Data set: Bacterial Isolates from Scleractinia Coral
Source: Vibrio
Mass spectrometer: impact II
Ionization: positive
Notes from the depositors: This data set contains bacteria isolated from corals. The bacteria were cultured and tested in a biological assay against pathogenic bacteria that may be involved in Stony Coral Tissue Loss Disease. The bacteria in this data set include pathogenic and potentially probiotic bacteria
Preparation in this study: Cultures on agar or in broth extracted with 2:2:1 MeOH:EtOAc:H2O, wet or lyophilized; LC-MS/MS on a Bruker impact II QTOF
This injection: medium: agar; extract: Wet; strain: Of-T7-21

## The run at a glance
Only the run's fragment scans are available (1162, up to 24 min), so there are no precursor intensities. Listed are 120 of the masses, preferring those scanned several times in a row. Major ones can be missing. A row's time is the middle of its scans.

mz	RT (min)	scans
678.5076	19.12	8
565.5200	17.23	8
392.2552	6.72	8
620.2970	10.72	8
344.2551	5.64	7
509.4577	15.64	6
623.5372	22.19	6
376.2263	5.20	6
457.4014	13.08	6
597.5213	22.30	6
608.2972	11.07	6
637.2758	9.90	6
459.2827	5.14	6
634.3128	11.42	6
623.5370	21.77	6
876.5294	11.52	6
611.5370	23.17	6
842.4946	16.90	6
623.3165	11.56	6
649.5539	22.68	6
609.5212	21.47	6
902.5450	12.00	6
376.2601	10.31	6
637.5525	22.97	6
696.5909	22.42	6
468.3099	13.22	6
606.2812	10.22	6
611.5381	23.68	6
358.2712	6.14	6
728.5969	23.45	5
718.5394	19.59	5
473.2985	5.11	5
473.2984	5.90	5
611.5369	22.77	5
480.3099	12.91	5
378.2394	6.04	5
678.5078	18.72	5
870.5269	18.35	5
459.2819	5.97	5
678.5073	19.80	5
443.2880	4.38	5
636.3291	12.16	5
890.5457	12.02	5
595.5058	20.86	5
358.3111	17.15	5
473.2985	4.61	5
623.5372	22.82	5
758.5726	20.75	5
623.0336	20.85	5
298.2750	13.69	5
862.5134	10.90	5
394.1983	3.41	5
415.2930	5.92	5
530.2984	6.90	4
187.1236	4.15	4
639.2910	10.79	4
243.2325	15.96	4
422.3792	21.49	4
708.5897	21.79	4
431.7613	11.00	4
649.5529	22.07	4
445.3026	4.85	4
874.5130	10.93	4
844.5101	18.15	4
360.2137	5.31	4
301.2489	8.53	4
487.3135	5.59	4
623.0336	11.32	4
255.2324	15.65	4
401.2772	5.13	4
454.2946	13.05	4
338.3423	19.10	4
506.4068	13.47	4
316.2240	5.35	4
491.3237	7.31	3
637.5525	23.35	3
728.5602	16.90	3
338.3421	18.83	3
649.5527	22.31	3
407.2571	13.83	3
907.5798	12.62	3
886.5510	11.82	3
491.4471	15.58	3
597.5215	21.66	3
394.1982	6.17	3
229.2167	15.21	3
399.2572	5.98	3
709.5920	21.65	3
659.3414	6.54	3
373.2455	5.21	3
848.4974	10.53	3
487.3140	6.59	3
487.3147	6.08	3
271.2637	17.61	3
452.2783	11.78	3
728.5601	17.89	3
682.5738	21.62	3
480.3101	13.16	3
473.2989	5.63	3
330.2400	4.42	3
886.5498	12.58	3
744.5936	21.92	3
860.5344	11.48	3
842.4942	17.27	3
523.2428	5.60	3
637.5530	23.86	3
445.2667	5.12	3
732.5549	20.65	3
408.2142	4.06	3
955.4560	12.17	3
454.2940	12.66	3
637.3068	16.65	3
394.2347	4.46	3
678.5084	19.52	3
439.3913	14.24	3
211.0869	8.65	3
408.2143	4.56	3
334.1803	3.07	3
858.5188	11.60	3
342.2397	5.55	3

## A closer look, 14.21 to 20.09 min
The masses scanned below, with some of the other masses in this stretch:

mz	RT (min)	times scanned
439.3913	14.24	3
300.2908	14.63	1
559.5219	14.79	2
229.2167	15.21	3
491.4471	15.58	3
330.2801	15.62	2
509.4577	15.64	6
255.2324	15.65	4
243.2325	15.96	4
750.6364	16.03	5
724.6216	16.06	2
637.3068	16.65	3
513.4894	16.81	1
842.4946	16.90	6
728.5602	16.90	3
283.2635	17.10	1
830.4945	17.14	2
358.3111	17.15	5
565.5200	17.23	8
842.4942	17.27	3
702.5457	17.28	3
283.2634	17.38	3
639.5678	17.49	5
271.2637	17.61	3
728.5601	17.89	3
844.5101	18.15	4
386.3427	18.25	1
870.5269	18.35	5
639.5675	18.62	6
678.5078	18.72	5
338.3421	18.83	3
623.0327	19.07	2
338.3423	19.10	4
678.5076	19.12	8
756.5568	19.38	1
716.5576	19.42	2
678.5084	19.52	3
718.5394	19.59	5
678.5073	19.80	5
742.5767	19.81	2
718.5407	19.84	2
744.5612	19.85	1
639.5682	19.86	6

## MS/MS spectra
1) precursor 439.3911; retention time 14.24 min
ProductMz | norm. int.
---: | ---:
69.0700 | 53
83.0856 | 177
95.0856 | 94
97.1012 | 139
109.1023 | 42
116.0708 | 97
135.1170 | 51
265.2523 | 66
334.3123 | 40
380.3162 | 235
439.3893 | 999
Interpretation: Best ion formula, uncertain: C26H51N2O3+.
Assigned peaks: 69.0700 = C5H9+; 83.0856 = C6H11+; 95.0856 = C7H11+; 97.1012 = C7H13+; 116.0708 = C5H10NO2+; 135.1170 = C10H15+; 265.2523 = C18H33O+; 380.3162 = C23H42NO3+ (loss of C3H9N); 439.3893 = precursor

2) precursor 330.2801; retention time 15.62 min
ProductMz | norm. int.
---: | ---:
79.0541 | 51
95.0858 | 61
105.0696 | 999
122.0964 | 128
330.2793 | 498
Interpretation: Likely formula C22H35NO ([M+H]+, ion C22H36NO+).
Assigned peaks: 79.0541 = C6H7+; 95.0858 = C7H11+; 105.0696 = C8H9+; 122.0964 = C8H12N+; 330.2793 = precursor

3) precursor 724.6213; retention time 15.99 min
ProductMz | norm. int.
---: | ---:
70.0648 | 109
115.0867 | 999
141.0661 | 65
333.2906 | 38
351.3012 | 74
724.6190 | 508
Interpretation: Small ions: 115.0867 C5H11N2O+, 70.0648 C4H8N+. Candidate ion formulas, none certain: C42H82N3O6+ 0.13.

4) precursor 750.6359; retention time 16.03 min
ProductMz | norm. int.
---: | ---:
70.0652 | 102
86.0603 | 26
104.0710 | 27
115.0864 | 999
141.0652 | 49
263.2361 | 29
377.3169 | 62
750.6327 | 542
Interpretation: Small ions: 115.0864 C5H11N2O+, 70.0652 C4H8N+.

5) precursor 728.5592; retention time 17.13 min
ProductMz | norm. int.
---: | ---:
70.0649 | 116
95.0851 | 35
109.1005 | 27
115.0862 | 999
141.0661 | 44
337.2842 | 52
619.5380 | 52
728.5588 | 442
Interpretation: Small ions: 115.0862 C5H11N2O+, 70.0649 C4H8N+. Candidate ion formulas, none certain: C43H74N3O6+ 0.09.

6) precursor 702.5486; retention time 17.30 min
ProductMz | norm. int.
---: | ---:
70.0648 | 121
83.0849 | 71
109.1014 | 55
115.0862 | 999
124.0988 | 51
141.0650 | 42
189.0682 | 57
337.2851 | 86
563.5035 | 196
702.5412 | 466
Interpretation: Small ions: 115.0862 C5H11N2O+, 109.1014 C8H13+, 83.0849 C6H11+, 70.0648 C4H8N+.

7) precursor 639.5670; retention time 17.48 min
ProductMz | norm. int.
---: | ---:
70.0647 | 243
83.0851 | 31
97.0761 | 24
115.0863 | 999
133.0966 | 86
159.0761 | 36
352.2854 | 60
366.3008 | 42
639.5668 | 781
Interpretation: Likely formula C38H74N2O5 ([M+H]+, ion C38H75N2O5+). Likely class: Carboxylic acids and derivatives.
Candidates for C38H74N2O5 [M+H]+, with the chance of each: CCCCCCCCCCCCCCCCC(=O)OC(CCCCCCCCCCCCC)CC(=O)NC(CCCN)C(=O)O (in silico) (0.08); CCCCCCCCCCCCCCCCC(=O)OC(CCCCCCCC)CCCCCCC(=O)NC(CCCN)C(=O)O (0.03); CC(C)CCCCCCCCCCCCCC(=O)OC(CCCCCCCCCCC(C)C)CC(=O)NC(CCCN)C(=O)O (in silico) (0.03); other (0.86)
Assigned peaks: 70.0647 = C4H8N+; 115.0863 = C5H11N2O+; 133.0966 = C5H13N2O2+; 352.2854 = C21H38NO3+; 366.3008 = C22H40NO3+; 639.5668 = precursor

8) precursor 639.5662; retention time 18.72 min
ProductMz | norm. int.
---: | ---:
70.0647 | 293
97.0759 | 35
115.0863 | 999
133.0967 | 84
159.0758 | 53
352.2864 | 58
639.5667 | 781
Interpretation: Likely formula C38H74N2O5 ([M+H]+, ion C38H75N2O5+).
Candidates for C38H74N2O5 [M+H]+, with the chance of each: CCCCCCCCCCCCCCCCC(=O)OC(CCCCCCCCCCCCC)CC(=O)NC(CCCN)C(=O)O (in silico) (0.08); CCCCCCCCCCCCCCCCC(=O)OC(CCCCCCCC)CCCCCCC(=O)NC(CCCN)C(=O)O (0.03); CC(C)CCCCCCCCCCCCCC(=O)OC(CCCCCCCCCCC(C)C)CC(=O)NC(CCCN)C(=O)O (in silico) (0.03); other (0.86)
Assigned peaks: 70.0647 = C4H8N+; 115.0863 = C5H11N2O+; 133.0967 = C5H13N2O2+; 159.0758 = C6H11N2O3+; 639.5667 = precursor

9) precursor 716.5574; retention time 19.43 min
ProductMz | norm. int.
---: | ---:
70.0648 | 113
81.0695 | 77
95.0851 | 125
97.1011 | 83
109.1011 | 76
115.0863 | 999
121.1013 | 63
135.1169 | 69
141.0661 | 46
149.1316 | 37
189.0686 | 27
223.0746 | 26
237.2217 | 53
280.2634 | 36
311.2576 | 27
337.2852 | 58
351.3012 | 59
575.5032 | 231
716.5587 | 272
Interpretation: Small ions: 135.1169 C10H15+, 121.1013 C9H13+, 115.0863 C5H11N2O+, 109.1011 C8H13+, 97.1011 C7H13+, 95.0851 C7H11+, 81.0695 C6H9+, 70.0648 C4H8N+. Candidate ion formulas, none certain: C42H74N3O6+ 0.15.

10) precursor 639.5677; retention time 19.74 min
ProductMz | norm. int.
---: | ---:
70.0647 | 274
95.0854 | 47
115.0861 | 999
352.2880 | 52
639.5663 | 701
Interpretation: Likely formula C38H74N2O5 ([M+H]+, ion C38H75N2O5+). Likely class: Carboxylic acids and derivatives.
Candidates for C38H74N2O5 [M+H]+, with the chance of each: CCCCCCCCCCCCCCCCC(=O)OC(CCCCCCCCCCCCC)CC(=O)NC(CCCN)C(=O)O (in silico) (0.08); CCCCCCCCCCCCCCCCC(=O)OC(CCCCCCCC)CCCCCCC(=O)NC(CCCN)C(=O)O (0.03); CC(C)CCCCCCCCCCCCCC(=O)OC(CCCCCCCCCCC(C)C)CC(=O)NC(CCCN)C(=O)O (in silico) (0.03); other (0.86)
Assigned peaks: 70.0647 = C4H8N+; 95.0854 = C7H11+; 115.0861 = C5H11N2O+; 639.5663 = precursor

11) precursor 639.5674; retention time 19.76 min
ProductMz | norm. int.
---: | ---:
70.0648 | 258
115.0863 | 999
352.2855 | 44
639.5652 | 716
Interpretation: Likely formula C38H74N2O5 ([M+H]+, ion C38H75N2O5+). Likely class: Carboxylic acids and derivatives.
Candidates for C38H74N2O5 [M+H]+, with the chance of each: CCCCCCCCCCCCCCCCC(=O)OC(CCCCCCCCCCCCC)CC(=O)NC(CCCN)C(=O)O (in silico) (0.08); CCCCCCCCCCCCCCCCC(=O)OC(CCCCCCCC)CCCCCCC(=O)NC(CCCN)C(=O)O (0.03); CC(C)CCCCCCCCCCCCCC(=O)OC(CCCCCCCCCCC(C)C)CC(=O)NC(CCCN)C(=O)O (in silico) (0.03); other (0.86)
Assigned peaks: 70.0648 = C4H8N+; 115.0863 = C5H11N2O+; 352.2855 = C21H38NO3+; 639.5652 = precursor

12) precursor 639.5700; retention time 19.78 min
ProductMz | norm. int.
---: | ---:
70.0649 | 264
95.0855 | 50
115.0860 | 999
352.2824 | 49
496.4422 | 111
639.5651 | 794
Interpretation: Likely formula C38H74N2O5 ([M+H]+, ion C38H75N2O5+). Likely class: Carboxylic acids and derivatives.
Candidates for C38H74N2O5 [M+H]+, with the chance of each: 5-amino-2-(9-undecanoyloxydocosanoylamino)pentanoic acid, CCCCCCCCCCCCCC(CCCCCCCC(=O)NC(CCCN)C(=O)O)OC(=O)CCCCCCCCCC (0.07); 5-amino-2-(9-tridecanoyloxyicosanoylamino)pentanoic acid, CCCCCCCCCCCCC(=O)OC(CCCCCCCCCCC)CCCCCCCC(=O)NC(CCCN)C(=O)O (0.06); 5-amino-2-(9-dodecanoyloxyhenicosanoylamino)pentanoic acid, CCCCCCCCCCCCC(CCCCCCCC(=O)NC(CCCN)C(=O)O)OC(=O)CCCCCCCCCCC (0.06); 5-amino-2-(9-decanoyloxytricosanoylamino)pentanoic acid, CCCCCCCCCCCCCCC(CCCCCCCC(=O)NC(CCCN)C(=O)O)OC(=O)CCCCCCCCC (0.05); other (0.76)
Assigned peaks: 70.0649 = C4H8N+; 95.0855 = C7H11+; 115.0860 = C5H11N2O+; 352.2824 = C21H38NO3+; 639.5651 = precursor

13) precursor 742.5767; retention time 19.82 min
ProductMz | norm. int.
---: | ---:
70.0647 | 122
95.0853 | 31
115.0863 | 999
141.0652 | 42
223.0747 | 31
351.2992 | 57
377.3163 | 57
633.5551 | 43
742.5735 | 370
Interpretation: Small ions: 115.0863 C5H11N2O+, 70.0647 C4H8N+.

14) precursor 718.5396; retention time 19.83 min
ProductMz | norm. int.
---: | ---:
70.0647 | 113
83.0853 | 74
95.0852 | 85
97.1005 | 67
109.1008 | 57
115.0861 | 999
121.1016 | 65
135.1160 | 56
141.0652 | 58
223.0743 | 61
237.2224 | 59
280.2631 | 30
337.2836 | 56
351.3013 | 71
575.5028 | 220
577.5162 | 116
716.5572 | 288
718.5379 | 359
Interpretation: Composition C39H77NO8P+; not identified further. A better scan would help confirm this. Much of the strong signal is not assigned to this ion.

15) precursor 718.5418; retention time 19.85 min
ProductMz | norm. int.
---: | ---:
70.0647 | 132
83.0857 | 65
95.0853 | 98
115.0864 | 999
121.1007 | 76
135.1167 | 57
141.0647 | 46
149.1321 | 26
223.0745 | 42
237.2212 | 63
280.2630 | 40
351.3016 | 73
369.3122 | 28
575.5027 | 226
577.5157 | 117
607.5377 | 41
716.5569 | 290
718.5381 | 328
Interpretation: Composition C39H77NO8P+; not identified further. A better scan would help confirm this. Much of the strong signal is not assigned to this ion.

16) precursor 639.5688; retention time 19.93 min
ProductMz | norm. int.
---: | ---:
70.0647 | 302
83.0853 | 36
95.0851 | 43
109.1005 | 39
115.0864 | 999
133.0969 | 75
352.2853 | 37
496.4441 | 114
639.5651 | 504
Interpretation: Likely formula C38H74N2O5 ([M+H]+, ion C38H75N2O5+). Likely class: Carboxylic acids and derivatives.
Candidates for C38H74N2O5 [M+H]+, with the chance of each: CCCCCCCCCCCCCCCCC(=O)OC(CCCCCCCCCCCCC)CC(=O)NC(CCCN)C(=O)O (in silico) (0.08); CCCCCCCCCCCCCCCCC(=O)OC(CCCCCCCC)CCCCCCC(=O)NC(CCCN)C(=O)O (0.03); CC(C)CCCCCCCCCCCCCC(=O)OC(CCCCCCCCCCC(C)C)CC(=O)NC(CCCN)C(=O)O (in silico) (0.03); other (0.86)
Assigned peaks: 70.0647 = C4H8N+; 95.0851 = C7H11+; 115.0864 = C5H11N2O+; 133.0969 = C5H13N2O2+; 639.5651 = precursor

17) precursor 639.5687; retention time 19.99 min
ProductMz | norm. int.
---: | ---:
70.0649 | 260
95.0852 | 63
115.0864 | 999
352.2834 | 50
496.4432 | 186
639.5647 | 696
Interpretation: Likely formula C38H74N2O5 ([M+H]+, ion C38H75N2O5+). Likely class: Carboxylic acids and derivatives.
Candidates for C38H74N2O5 [M+H]+, with the chance of each: 5-amino-2-(9-undecanoyloxydocosanoylamino)pentanoic acid, CCCCCCCCCCCCCC(CCCCCCCC(=O)NC(CCCN)C(=O)O)OC(=O)CCCCCCCCCC (0.07); 5-amino-2-(9-tridecanoyloxyicosanoylamino)pentanoic acid, CCCCCCCCCCCCC(=O)OC(CCCCCCCCCCC)CCCCCCCC(=O)NC(CCCN)C(=O)O (0.06); 5-amino-2-(9-dodecanoyloxyhenicosanoylamino)pentanoic acid, CCCCCCCCCCCCC(CCCCCCCC(=O)NC(CCCN)C(=O)O)OC(=O)CCCCCCCCCCC (0.06); 5-amino-2-(9-decanoyloxytricosanoylamino)pentanoic acid, CCCCCCCCCCCCCCC(CCCCCCCC(=O)NC(CCCN)C(=O)O)OC(=O)CCCCCCCCC (0.05); other (0.76)
Assigned peaks: 70.0649 = C4H8N+; 95.0852 = C7H11+; 115.0864 = C5H11N2O+; 352.2834 = C21H38NO3+; 639.5647 = precursor

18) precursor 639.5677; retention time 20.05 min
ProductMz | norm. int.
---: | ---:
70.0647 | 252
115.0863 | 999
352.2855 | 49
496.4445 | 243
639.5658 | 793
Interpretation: Likely formula C38H74N2O5 ([M+H]+, ion C38H75N2O5+).
Candidates for C38H74N2O5 [M+H]+, with the chance of each: 5-amino-2-(9-undecanoyloxydocosanoylamino)pentanoic acid, CCCCCCCCCCCCCC(CCCCCCCC(=O)NC(CCCN)C(=O)O)OC(=O)CCCCCCCCCC (0.07); 5-amino-2-(9-tridecanoyloxyicosanoylamino)pentanoic acid, CCCCCCCCCCCCC(=O)OC(CCCCCCCCCCC)CCCCCCCC(=O)NC(CCCN)C(=O)O (0.06); 5-amino-2-(9-dodecanoyloxyhenicosanoylamino)pentanoic acid, CCCCCCCCCCCCC(CCCCCCCC(=O)NC(CCCN)C(=O)O)OC(=O)CCCCCCCCCCC (0.06); 5-amino-2-(9-decanoyloxytricosanoylamino)pentanoic acid, CCCCCCCCCCCCCCC(CCCCCCCC(=O)NC(CCCN)C(=O)O)OC(=O)CCCCCCCCC (0.05); other (0.76)
Assigned peaks: 70.0647 = C4H8N+; 115.0863 = C5H11N2O+; 352.2855 = C21H38NO3+; 639.5658 = precursor

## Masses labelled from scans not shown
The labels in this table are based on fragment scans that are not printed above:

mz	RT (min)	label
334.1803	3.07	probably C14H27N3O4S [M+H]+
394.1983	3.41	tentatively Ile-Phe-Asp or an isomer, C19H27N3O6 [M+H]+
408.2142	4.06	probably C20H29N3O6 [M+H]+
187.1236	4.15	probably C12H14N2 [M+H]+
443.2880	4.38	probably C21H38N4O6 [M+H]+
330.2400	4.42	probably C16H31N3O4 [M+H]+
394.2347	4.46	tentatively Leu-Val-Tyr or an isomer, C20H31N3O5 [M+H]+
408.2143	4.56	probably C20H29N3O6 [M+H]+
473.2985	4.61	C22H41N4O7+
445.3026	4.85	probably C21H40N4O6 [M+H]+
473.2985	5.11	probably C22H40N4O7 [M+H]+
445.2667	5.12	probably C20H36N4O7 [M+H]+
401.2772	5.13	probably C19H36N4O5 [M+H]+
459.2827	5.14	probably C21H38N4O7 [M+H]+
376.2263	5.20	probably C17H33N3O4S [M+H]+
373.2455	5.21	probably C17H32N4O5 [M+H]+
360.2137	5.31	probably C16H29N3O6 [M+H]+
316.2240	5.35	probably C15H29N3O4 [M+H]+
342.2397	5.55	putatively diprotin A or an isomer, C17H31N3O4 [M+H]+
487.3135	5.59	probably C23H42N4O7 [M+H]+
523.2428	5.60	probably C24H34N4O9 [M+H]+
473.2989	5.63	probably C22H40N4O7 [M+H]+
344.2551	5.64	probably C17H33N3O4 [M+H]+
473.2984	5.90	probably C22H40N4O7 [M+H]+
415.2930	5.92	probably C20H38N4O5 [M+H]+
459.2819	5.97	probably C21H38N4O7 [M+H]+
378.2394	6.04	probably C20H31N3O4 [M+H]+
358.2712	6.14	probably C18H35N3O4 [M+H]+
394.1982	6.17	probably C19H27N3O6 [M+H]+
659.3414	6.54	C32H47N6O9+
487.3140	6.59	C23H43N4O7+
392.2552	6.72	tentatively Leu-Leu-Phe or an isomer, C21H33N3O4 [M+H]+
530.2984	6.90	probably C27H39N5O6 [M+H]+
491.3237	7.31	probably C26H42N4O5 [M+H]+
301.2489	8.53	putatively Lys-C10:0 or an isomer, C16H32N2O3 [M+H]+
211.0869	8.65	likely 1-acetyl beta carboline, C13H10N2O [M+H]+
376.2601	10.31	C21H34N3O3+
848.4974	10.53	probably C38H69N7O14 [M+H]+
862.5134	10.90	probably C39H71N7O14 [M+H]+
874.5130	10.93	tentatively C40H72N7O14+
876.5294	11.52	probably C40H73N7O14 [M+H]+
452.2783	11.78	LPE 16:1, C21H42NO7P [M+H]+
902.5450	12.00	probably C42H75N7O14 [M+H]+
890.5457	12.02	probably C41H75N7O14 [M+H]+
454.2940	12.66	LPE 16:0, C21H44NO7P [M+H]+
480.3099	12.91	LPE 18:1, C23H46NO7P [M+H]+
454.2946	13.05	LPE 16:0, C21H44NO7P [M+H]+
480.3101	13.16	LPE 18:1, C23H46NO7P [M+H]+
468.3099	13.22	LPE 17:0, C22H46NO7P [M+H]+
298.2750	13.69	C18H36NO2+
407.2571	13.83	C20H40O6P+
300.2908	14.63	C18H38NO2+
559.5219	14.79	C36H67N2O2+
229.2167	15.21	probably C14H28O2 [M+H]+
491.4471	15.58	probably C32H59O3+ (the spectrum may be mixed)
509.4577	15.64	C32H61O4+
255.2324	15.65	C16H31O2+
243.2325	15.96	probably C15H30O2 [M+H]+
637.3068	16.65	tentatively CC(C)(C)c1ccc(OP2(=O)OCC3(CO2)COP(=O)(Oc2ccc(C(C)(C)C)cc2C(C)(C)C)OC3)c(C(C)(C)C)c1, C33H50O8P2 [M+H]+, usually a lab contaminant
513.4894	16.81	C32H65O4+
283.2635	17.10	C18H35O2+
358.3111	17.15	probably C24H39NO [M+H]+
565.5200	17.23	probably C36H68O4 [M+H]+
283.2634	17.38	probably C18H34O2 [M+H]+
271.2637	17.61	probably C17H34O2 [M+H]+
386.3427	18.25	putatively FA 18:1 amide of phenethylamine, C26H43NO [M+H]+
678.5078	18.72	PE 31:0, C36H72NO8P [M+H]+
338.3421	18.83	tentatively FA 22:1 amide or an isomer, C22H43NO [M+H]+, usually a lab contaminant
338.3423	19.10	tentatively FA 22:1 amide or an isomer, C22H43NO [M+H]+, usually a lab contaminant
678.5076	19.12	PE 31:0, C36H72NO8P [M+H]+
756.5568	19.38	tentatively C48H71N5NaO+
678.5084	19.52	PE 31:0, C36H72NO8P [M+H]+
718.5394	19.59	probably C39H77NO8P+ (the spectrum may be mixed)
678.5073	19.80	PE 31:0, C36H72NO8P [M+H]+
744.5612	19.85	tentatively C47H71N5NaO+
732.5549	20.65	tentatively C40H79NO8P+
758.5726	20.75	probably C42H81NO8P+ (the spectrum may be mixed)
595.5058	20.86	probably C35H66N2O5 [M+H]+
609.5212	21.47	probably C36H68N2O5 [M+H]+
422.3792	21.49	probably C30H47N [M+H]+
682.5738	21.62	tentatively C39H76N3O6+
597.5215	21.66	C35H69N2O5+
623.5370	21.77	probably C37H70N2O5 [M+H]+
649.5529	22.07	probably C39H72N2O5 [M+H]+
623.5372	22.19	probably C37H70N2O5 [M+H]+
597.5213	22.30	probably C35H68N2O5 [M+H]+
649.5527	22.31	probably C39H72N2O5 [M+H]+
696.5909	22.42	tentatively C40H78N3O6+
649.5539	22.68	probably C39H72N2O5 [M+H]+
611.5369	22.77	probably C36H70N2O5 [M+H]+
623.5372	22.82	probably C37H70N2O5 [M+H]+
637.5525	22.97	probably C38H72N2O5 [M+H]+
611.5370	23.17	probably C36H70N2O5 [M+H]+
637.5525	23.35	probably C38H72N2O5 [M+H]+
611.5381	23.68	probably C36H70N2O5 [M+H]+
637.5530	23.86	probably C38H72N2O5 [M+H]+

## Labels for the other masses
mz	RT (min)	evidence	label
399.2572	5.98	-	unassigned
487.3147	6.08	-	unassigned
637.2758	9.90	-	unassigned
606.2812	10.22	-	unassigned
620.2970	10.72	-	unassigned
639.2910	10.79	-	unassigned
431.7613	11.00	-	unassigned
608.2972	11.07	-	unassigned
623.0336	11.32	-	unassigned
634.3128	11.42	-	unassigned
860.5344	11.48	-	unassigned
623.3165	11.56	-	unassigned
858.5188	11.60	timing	probably [M+H-H2O]+ of the molecule that gives 876.5294 (C40H73N7O14)
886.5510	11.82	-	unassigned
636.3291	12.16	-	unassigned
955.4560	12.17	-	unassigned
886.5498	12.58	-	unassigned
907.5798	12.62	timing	probably [2M+H]+ of the molecule that gives 454.2940 (LPE 16:0)
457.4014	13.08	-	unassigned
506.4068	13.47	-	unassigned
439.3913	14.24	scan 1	tentatively C26H51N2O3+
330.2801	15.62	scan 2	probably C22H35NO [M+H]+
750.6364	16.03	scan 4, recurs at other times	unassigned (perhaps background, or a peak's tail)
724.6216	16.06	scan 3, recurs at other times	unassigned (perhaps background, or a peak's tail)
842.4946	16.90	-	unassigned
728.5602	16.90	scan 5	unassigned
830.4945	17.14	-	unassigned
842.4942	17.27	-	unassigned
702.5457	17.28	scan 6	unassigned
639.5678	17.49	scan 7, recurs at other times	probably C38H74N2O5 [M+H]+ (perhaps background, or a peak's tail)
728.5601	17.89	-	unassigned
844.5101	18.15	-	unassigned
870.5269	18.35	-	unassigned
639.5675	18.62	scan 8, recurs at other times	probably C38H74N2O5 [M+H]+ (perhaps background, or a peak's tail)
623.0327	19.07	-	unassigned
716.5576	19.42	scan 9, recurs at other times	unassigned (perhaps background, or a peak's tail)
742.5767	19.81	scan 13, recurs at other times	unassigned (perhaps background, or a peak's tail)
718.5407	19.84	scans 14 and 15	probably C39H77NO8P+ (the spectrum may be mixed)
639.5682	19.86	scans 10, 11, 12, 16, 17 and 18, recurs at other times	probably C38H74N2O5 [M+H]+ (perhaps background, or a peak's tail)
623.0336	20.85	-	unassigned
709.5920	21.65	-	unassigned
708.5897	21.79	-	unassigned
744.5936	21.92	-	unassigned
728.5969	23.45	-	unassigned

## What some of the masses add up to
- At 11.52 min, 2 masses probably come from one molecule, C40H73N7O14: 876.5294 [M+H]+ and 858.5188 [M+H-H2O]+.
- At 12.66 min, 2 masses probably come from one molecule, LPE 16:0 (C21H44NO7P): 454.2940 [M+H]+ and 907.5798 [2M+H]+.